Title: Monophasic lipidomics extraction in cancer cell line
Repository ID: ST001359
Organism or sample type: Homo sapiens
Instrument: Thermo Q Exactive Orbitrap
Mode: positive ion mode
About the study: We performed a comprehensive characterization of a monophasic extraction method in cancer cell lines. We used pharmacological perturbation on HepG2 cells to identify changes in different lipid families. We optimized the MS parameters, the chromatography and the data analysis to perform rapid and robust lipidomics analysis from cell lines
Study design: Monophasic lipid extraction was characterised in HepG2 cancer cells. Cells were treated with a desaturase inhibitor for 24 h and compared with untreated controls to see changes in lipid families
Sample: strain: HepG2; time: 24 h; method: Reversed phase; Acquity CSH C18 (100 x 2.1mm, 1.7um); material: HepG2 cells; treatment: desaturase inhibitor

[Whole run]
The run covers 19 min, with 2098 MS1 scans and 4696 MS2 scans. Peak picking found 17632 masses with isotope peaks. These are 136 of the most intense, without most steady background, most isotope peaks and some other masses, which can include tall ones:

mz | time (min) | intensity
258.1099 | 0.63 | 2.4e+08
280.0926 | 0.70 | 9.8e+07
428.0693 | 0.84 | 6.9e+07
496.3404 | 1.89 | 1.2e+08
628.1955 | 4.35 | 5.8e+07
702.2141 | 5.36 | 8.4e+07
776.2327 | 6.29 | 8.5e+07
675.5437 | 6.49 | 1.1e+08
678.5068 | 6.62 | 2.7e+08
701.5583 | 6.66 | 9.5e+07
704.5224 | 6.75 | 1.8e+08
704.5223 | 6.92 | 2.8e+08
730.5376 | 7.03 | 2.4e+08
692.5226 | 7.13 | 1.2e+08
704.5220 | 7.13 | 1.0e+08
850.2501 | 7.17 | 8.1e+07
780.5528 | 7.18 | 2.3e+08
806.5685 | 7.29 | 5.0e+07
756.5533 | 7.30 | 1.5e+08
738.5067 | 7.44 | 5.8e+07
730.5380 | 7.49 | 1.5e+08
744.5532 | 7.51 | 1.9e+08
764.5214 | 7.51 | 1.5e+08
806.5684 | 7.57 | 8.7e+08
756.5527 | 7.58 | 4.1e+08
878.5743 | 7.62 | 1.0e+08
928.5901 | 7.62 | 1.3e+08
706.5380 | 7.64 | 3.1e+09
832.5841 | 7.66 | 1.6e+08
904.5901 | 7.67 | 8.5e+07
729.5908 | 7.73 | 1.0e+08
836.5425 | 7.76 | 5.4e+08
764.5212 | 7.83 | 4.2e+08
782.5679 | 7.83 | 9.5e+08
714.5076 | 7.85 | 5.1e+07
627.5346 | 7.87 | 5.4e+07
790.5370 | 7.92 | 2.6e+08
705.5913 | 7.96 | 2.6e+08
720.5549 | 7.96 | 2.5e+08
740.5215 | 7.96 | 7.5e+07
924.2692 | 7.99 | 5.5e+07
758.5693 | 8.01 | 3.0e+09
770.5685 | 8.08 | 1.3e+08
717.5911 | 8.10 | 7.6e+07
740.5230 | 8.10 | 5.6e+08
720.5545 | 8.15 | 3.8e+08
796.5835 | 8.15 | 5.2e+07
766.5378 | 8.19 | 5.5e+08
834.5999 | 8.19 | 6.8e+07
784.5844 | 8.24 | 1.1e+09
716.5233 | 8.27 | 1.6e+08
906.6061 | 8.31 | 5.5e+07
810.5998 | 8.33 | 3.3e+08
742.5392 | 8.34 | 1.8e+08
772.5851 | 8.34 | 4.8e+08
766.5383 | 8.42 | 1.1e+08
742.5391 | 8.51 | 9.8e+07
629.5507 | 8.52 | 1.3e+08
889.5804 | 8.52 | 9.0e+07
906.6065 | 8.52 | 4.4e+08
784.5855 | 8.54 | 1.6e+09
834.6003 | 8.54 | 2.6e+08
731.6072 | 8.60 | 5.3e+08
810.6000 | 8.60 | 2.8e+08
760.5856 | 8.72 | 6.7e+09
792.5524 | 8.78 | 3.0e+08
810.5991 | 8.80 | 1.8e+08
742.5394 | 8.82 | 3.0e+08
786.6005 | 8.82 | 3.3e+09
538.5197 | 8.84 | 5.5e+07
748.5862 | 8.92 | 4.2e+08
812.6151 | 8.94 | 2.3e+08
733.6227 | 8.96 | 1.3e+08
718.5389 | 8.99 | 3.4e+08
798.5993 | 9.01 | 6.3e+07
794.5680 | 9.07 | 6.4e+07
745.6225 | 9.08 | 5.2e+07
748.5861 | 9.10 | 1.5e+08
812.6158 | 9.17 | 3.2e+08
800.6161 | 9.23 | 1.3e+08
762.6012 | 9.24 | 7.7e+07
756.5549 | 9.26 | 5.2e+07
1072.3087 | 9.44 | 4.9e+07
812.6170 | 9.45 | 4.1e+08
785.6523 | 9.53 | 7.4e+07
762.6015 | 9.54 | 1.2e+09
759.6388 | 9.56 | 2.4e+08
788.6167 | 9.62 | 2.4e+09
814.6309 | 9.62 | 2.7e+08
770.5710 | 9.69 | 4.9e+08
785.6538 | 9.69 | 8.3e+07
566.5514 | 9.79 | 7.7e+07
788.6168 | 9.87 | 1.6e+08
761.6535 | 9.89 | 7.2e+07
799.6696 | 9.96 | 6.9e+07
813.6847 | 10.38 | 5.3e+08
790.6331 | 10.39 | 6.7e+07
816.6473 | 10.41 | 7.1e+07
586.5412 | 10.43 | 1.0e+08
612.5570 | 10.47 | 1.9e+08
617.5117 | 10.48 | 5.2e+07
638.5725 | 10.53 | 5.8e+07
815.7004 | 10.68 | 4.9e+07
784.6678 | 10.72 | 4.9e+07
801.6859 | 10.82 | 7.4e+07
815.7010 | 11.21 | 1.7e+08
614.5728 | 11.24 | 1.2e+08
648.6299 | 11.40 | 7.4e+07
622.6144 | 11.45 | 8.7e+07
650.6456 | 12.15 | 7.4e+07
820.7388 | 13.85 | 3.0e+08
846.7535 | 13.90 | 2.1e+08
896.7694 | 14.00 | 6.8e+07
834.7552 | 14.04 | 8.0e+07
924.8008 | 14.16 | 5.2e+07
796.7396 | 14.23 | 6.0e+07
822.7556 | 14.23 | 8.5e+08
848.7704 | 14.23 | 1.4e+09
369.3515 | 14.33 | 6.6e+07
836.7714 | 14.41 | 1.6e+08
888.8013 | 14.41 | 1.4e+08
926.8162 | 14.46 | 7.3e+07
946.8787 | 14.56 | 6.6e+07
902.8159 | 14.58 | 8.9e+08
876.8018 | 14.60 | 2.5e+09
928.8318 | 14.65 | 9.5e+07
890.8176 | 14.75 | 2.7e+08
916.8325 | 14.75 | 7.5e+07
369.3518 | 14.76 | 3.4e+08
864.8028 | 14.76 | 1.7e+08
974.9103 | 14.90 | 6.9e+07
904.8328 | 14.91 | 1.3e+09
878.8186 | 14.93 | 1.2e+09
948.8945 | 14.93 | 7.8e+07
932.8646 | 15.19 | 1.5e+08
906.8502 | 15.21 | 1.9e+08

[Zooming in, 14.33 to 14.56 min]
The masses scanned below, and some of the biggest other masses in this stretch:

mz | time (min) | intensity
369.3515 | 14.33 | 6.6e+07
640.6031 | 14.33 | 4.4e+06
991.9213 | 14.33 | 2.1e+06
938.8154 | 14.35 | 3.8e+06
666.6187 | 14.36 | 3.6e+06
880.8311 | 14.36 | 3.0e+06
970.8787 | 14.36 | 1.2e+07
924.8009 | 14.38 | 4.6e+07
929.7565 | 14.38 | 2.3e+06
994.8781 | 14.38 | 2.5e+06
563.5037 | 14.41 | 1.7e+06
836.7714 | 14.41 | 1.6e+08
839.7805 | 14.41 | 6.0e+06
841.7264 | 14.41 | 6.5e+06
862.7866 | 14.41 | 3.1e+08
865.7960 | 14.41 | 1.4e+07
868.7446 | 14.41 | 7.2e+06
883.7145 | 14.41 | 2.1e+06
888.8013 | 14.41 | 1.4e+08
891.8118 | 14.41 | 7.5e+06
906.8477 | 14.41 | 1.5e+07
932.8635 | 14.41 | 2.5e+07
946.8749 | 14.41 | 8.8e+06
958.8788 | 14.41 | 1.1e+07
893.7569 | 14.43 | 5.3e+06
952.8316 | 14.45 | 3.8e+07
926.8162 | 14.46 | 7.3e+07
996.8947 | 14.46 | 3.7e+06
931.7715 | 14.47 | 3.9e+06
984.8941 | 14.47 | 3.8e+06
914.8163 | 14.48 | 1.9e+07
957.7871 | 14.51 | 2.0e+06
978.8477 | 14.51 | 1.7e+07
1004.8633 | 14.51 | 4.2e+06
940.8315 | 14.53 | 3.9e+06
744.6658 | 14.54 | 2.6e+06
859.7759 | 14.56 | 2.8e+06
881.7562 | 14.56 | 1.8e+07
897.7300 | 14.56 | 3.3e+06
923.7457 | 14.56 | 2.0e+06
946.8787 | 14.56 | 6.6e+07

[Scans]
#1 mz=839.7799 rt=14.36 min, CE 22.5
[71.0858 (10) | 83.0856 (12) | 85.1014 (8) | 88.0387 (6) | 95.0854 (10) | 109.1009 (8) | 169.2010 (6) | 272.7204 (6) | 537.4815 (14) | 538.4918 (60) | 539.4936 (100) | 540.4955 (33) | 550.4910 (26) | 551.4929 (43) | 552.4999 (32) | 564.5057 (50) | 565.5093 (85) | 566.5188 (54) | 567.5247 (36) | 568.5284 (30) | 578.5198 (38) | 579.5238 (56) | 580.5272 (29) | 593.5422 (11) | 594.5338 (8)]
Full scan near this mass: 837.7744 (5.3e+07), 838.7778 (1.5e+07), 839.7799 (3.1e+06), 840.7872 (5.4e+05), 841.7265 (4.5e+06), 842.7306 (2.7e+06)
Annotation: The ion is C51H103N2O6+. This ion alone may not settle the call.
Peak formulas, by exact mass: 71.0858 = C5H11+; 83.0856 = C6H11+; 85.1014 = C6H13+; 88.0387 = C3H6NO2+; 95.0854 = C7H11+; 109.1009 = C8H13+; 552.4999 = C34H66NO4+; 568.5284 = C35H70NO4+; 580.5272 = C36H70NO4+

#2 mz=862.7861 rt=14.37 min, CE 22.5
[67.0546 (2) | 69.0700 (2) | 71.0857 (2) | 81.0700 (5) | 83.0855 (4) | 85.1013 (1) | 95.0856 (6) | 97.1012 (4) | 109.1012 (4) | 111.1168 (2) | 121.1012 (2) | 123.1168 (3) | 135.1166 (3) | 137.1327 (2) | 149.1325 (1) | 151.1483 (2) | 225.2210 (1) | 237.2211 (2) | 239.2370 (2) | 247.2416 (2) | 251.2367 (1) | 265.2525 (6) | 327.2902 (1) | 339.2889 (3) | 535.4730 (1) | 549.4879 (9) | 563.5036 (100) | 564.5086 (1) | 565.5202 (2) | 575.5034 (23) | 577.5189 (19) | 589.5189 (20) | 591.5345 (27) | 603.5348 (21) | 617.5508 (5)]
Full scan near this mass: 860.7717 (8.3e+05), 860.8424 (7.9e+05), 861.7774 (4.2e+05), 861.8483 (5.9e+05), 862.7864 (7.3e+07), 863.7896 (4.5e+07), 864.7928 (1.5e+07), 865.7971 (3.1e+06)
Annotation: Level 3: TG 51:2 | C54H100O6 | [M+NH4]+. Sum composition; the individual chains are not resolved.
Peak formulas, by exact mass: 81.0700 = C6H9+; 83.0855 = C6H11+; 95.0856 = C7H11+; 109.1012 = C8H13+; 265.2525 = C18H33O+; 549.4879 = C35H65O4+; 563.5036 = C36H67O4+; 575.5034 = C37H67O4+; 577.5189 = C37H69O4+; 589.5189 = C38H69O4+; 591.5345 = C38H71O4+; 603.5348 = C39H71O4+; 617.5508 = C40H73O4+

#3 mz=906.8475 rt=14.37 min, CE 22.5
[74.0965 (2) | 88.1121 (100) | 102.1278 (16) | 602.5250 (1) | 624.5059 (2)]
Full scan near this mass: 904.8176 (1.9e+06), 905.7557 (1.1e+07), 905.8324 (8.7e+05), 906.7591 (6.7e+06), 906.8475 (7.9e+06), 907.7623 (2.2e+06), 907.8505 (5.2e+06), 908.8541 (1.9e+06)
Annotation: Best ion formula, uncertain: C57H112NO6+.

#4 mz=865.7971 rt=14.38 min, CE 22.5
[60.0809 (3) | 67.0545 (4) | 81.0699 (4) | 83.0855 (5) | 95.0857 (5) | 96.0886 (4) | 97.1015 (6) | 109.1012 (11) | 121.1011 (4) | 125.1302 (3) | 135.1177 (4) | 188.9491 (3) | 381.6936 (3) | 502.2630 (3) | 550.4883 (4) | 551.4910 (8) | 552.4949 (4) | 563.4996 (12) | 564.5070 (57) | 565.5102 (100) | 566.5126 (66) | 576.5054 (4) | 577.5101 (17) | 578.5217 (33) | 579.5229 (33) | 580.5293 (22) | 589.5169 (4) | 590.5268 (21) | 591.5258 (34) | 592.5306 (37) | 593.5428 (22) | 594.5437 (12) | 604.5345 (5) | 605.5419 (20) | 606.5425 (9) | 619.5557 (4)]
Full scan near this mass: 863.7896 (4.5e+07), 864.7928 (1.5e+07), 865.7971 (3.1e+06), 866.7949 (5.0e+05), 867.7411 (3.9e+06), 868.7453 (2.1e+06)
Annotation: The ion is C53H105N2O6+. This ion alone may not settle the call.

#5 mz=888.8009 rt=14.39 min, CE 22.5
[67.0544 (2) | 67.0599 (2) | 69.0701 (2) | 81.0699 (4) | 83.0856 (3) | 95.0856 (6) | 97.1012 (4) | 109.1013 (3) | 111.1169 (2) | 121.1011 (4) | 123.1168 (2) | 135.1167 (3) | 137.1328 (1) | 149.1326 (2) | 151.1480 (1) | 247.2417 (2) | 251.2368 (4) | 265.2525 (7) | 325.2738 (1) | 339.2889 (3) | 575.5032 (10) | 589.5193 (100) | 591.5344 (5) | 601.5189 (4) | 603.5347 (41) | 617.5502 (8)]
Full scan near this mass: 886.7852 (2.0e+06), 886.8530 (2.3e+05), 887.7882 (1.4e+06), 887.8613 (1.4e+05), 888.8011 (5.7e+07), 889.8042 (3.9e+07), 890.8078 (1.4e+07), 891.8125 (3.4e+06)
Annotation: Lipid: TG 53:3 (C56H102O6, [M+NH4]+). Sum composition; the individual chains are not resolved.
Peak formulas, by exact mass: 81.0699 = C6H9+; 95.0856 = C7H11+; 265.2525 = C18H33O+; 575.5032 = C37H67O4+; 589.5193 = C38H69O4+; 591.5344 = C38H71O4+; 601.5189 = C39H69O4+; 603.5347 = C39H71O4+; 617.5502 = C40H73O4+

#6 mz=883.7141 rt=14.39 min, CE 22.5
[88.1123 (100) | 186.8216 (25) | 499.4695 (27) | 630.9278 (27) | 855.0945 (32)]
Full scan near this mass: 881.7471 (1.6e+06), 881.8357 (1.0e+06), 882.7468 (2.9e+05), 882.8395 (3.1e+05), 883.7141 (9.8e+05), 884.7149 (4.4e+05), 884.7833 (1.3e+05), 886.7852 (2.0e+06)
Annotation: Appears at about the same time as scan 2, and the two masses fit one molecule, C54H100O6, as [M+NH4]+ there and [M+K]+ here. That would make the ion C54H100KO6+.

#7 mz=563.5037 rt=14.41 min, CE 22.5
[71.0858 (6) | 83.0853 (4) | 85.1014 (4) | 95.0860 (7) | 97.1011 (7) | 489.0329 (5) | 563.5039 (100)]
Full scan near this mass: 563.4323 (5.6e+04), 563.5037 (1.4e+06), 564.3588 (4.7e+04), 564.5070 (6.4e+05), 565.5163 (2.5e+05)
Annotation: Comes out with scan 2, which has this ion among its fragments, so it may be a piece broken off in the ion source. Without that clue: Best ion formula, uncertain: C36H67O4+.
Peak formulas, by exact mass: 71.0858 = C5H11+; 83.0853 = C6H11+; 85.1014 = C6H13+; 95.0860 = C7H11+; 97.1011 = C7H13+; 563.5039 = C36H67O4+ precursor

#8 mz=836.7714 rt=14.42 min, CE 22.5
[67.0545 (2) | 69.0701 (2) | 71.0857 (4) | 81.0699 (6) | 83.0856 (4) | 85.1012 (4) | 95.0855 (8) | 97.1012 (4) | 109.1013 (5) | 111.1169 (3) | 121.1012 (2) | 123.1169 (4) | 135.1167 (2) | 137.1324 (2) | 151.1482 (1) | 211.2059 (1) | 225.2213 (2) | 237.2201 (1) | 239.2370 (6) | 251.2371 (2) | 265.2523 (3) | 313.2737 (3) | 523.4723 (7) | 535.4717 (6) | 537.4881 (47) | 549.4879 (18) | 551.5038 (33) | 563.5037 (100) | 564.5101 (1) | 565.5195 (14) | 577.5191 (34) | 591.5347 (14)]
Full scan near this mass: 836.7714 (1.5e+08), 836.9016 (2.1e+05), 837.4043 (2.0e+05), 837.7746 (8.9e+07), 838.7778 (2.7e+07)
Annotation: Lipid: TG 49:1 (C52H98O6, [M+NH4]+). Only the total of carbons and double bonds is known.
Peak formulas, by exact mass: 71.0857 = C5H11+; 81.0699 = C6H9+; 83.0856 = C6H11+; 95.0855 = C7H11+; 109.1013 = C8H13+; 239.2370 = C16H31O+; 523.4723 = C33H63O4+; 535.4717 = C34H63O4+; 537.4881 = C34H65O4+; 549.4879 = C35H65O4+; 551.5038 = C35H67O4+; 563.5037 = C36H67O4+; 565.5195 = C36H69O4+; 577.5191 = C37H69O4+; 591.5347 = C38H71O4+

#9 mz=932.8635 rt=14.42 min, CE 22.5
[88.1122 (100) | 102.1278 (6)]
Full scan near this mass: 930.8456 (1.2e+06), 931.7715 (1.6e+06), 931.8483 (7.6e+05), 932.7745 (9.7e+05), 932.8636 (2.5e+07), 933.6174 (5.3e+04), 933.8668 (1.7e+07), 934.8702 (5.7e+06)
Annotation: Best ion formula, uncertain: C59H114NO6+.

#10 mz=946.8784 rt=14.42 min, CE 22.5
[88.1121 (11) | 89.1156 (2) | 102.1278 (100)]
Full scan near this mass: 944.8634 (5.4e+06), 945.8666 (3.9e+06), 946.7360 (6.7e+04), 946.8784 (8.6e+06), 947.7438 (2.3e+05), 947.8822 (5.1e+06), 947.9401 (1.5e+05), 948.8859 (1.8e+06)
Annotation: Best ion formula, uncertain: C60H116NO6+. A better scan would help confirm this.

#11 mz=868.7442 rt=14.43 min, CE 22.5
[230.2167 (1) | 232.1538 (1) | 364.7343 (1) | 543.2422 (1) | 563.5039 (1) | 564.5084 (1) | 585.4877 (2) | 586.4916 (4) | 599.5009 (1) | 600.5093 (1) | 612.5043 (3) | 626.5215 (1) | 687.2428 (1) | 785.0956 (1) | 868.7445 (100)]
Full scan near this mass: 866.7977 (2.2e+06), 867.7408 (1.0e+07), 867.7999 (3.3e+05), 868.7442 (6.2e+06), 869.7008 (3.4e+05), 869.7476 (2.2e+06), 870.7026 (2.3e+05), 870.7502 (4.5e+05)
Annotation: Best ion formula, uncertain: C56H99O6+. The selected precursor is its M+1 isotope peak.

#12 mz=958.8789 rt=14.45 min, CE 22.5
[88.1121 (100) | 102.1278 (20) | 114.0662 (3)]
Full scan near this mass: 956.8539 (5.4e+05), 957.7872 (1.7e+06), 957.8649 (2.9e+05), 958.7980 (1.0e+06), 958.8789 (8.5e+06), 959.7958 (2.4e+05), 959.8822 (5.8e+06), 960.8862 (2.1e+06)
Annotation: Best ion formula, uncertain: C61H116NO6+. A better scan would help confirm this.

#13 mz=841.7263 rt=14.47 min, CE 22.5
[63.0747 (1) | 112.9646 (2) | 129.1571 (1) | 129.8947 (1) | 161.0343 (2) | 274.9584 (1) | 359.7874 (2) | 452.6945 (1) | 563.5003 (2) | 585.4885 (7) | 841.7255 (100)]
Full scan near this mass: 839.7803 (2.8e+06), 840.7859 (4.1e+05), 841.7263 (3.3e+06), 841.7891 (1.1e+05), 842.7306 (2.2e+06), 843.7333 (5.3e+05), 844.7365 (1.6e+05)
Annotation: Comes out with scan 8, and the two masses fit one molecule, C52H98O6, as [M+NH4]+ there and [M+Na]+ here. So this ion is probably C52H98NaO6+.

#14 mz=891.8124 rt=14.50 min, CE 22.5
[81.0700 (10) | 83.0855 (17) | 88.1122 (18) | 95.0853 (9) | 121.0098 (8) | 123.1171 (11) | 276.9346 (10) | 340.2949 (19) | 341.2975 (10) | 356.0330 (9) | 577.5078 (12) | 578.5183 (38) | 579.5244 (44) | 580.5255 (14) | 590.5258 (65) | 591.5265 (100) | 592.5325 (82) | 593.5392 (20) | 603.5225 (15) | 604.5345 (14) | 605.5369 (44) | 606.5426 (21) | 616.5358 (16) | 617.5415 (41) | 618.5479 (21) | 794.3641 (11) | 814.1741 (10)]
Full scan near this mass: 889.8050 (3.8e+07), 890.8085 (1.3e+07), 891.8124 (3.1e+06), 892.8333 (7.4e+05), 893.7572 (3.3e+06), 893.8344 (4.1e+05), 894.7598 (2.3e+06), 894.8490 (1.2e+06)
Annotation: Best ion formula, uncertain: C58H108NaO4+. This ion alone may not settle the call. Much of the strong signal is not assigned to this ion.

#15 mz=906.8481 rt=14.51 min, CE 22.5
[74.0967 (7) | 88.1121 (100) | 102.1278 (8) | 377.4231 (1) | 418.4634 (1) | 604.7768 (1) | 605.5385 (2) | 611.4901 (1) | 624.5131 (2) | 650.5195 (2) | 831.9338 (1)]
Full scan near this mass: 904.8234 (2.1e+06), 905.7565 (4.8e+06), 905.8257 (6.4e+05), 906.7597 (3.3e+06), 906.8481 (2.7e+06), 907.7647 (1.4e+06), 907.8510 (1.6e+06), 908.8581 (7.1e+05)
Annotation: Best ion formula, uncertain: C57H112NO6+. The spectrum may be mixed.

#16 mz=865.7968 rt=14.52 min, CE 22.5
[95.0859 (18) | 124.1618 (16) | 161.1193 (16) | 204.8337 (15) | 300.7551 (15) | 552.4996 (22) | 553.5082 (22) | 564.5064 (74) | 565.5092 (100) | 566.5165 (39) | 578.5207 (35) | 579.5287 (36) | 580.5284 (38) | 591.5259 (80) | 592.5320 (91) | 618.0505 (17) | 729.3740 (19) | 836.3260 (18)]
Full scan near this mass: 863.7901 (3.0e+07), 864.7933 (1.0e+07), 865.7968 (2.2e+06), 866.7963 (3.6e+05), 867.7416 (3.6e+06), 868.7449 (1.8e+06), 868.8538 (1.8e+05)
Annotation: The ion is C53H105N2O6+. This ion alone may not settle the call.
Peak formulas, by exact mass: 95.0859 = C7H11+; 161.1193 = C11H15N+•; 552.4996 = C34H66NO4+; 566.5165 = C35H68NO4+; 580.5284 = C36H70NO4+; 592.5320 = C37H70NO4+

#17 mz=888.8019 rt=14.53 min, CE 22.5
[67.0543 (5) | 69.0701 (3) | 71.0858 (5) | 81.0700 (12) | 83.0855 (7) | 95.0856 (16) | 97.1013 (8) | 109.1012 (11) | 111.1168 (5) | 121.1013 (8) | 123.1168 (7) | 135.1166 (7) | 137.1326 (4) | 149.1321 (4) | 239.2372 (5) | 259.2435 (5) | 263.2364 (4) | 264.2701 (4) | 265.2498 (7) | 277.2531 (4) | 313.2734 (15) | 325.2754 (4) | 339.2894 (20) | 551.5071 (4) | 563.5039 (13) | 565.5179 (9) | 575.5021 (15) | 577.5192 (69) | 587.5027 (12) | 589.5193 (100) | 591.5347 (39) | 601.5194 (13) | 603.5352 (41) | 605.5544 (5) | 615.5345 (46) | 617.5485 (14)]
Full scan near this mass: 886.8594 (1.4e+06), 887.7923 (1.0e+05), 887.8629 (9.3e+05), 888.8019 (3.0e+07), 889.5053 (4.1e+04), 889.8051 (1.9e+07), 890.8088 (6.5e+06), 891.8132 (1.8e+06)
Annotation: [M+NH4]+ of TG 53:3, C56H102O6 (rule-based lipid annotation).
Peak formulas, by exact mass: 67.0543 = C5H7+; 71.0858 = C5H11+; 81.0700 = C6H9+; 83.0855 = C6H11+; 95.0856 = C7H11+; 97.1013 = C7H13+; 109.1012 = C8H13+; 111.1168 = C8H15+; 121.1013 = C9H13+; 123.1168 = C9H15+; 135.1166 = C10H15+; 137.1326 = C10H17+; 149.1321 = C11H17+; 239.2372 = C16H31O+; 259.2435 = C19H31+; 313.2734 = C19H37O3+; 339.2894 = C21H39O3+; 563.5039 = C36H67O4+; 565.5179 = C36H69O4+; 575.5021 = C37H67O4+; 577.5192 = C37H69O4+; 587.5027 = C38H67O4+; 589.5193 = C38H69O4+; 591.5347 = C38H71O4+; 601.5194 = C39H69O4+; 603.5352 = C39H71O4+; 615.5345 = C40H71O4+; 617.5485 = C40H73O4+

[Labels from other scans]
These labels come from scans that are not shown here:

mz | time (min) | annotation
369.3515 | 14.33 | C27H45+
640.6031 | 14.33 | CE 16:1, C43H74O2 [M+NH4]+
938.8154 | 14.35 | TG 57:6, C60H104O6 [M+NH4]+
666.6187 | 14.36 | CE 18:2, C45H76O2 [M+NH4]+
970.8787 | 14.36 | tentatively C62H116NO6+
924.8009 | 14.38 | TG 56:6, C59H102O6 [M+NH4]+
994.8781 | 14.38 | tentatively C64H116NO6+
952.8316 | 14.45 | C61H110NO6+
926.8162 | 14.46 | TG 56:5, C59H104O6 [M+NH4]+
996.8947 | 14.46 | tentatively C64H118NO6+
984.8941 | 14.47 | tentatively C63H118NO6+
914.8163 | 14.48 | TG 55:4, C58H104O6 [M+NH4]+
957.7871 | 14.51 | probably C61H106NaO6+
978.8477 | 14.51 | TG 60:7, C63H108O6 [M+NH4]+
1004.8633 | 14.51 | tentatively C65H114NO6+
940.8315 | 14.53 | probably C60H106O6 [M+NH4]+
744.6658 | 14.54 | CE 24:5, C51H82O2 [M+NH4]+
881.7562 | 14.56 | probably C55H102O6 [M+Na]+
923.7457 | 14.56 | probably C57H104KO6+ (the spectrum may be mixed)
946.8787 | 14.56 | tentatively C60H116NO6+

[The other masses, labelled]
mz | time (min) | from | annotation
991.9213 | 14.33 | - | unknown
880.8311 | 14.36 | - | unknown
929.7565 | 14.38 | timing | probably [M+Na]+ of the molecule that gives 924.8009 (TG 56:6)
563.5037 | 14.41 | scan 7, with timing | C36H67O4+, probably an in-source fragment of the molecule that gives 862.7866 (TG 51:2)
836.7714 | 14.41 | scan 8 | TG 49:1, C52H98O6 [M+NH4]+
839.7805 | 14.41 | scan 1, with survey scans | probably an isotope peak of 836.7714, and not the ion that its scan alone suggests
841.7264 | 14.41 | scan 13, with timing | probably [M+Na]+ of the molecule that gives 836.7714 (TG 49:1)
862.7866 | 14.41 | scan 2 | TG 51:2, C54H100O6 [M+NH4]+
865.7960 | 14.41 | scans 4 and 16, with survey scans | probably an isotope peak of 862.7866, and not the ion that its scan alone suggests
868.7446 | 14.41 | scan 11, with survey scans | probably an isotope peak of 867.7411
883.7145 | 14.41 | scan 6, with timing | probably [M+K]+ of the molecule that gives 862.7866 (TG 51:2)
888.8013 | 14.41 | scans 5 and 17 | TG 53:3, C56H102O6 [M+NH4]+
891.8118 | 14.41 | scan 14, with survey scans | probably an isotope peak of 888.8013, and not the ion that its scan alone suggests
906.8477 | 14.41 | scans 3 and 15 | tentatively C57H112NO6+
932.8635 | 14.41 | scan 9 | tentatively C59H114NO6+
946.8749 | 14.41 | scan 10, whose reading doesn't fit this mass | unknown
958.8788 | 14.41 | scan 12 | tentatively C61H116NO6+
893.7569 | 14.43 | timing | probably [M+Na]+ of the molecule that gives 888.8013 (TG 53:3)
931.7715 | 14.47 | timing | probably [M+Na]+ of the molecule that gives 926.8162 (TG 56:5)
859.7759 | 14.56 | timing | probably [M+H]+ of the molecule that gives 881.7562 (C55H102O6)
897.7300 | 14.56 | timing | probably [M+K]+ of the molecule that gives 881.7562 (C55H102O6)

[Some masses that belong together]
- At 14.38 min, 2 masses probably come from one molecule, TG 56:6 (C59H102O6): 924.8009 [M+NH4]+ and 929.7565 [M+Na]+.
- At 14.41 min, 3 masses probably come from one molecule, TG 51:2 (C54H100O6): 862.7866 [M+NH4]+, 883.7145 [M+K]+ and 563.5037 fragment.
- At 14.41 min, 2 masses probably come from one molecule, TG 49:1 (C52H98O6): 836.7714 [M+NH4]+ and 841.7264 [M+Na]+.
- At 14.41 min, 2 masses probably come from one molecule, TG 53:3 (C56H102O6): 888.8013 [M+NH4]+ and 893.7569 [M+Na]+.
- At 14.46 min, 2 masses probably come from one molecule, TG 56:5 (C59H104O6): 926.8162 [M+NH4]+ and 931.7715 [M+Na]+.
- At 14.56 min, 3 masses probably come from one molecule, C55H102O6: 881.7562 [M+Na]+, 859.7759 [M+H]+ and 897.7300 [M+K]+.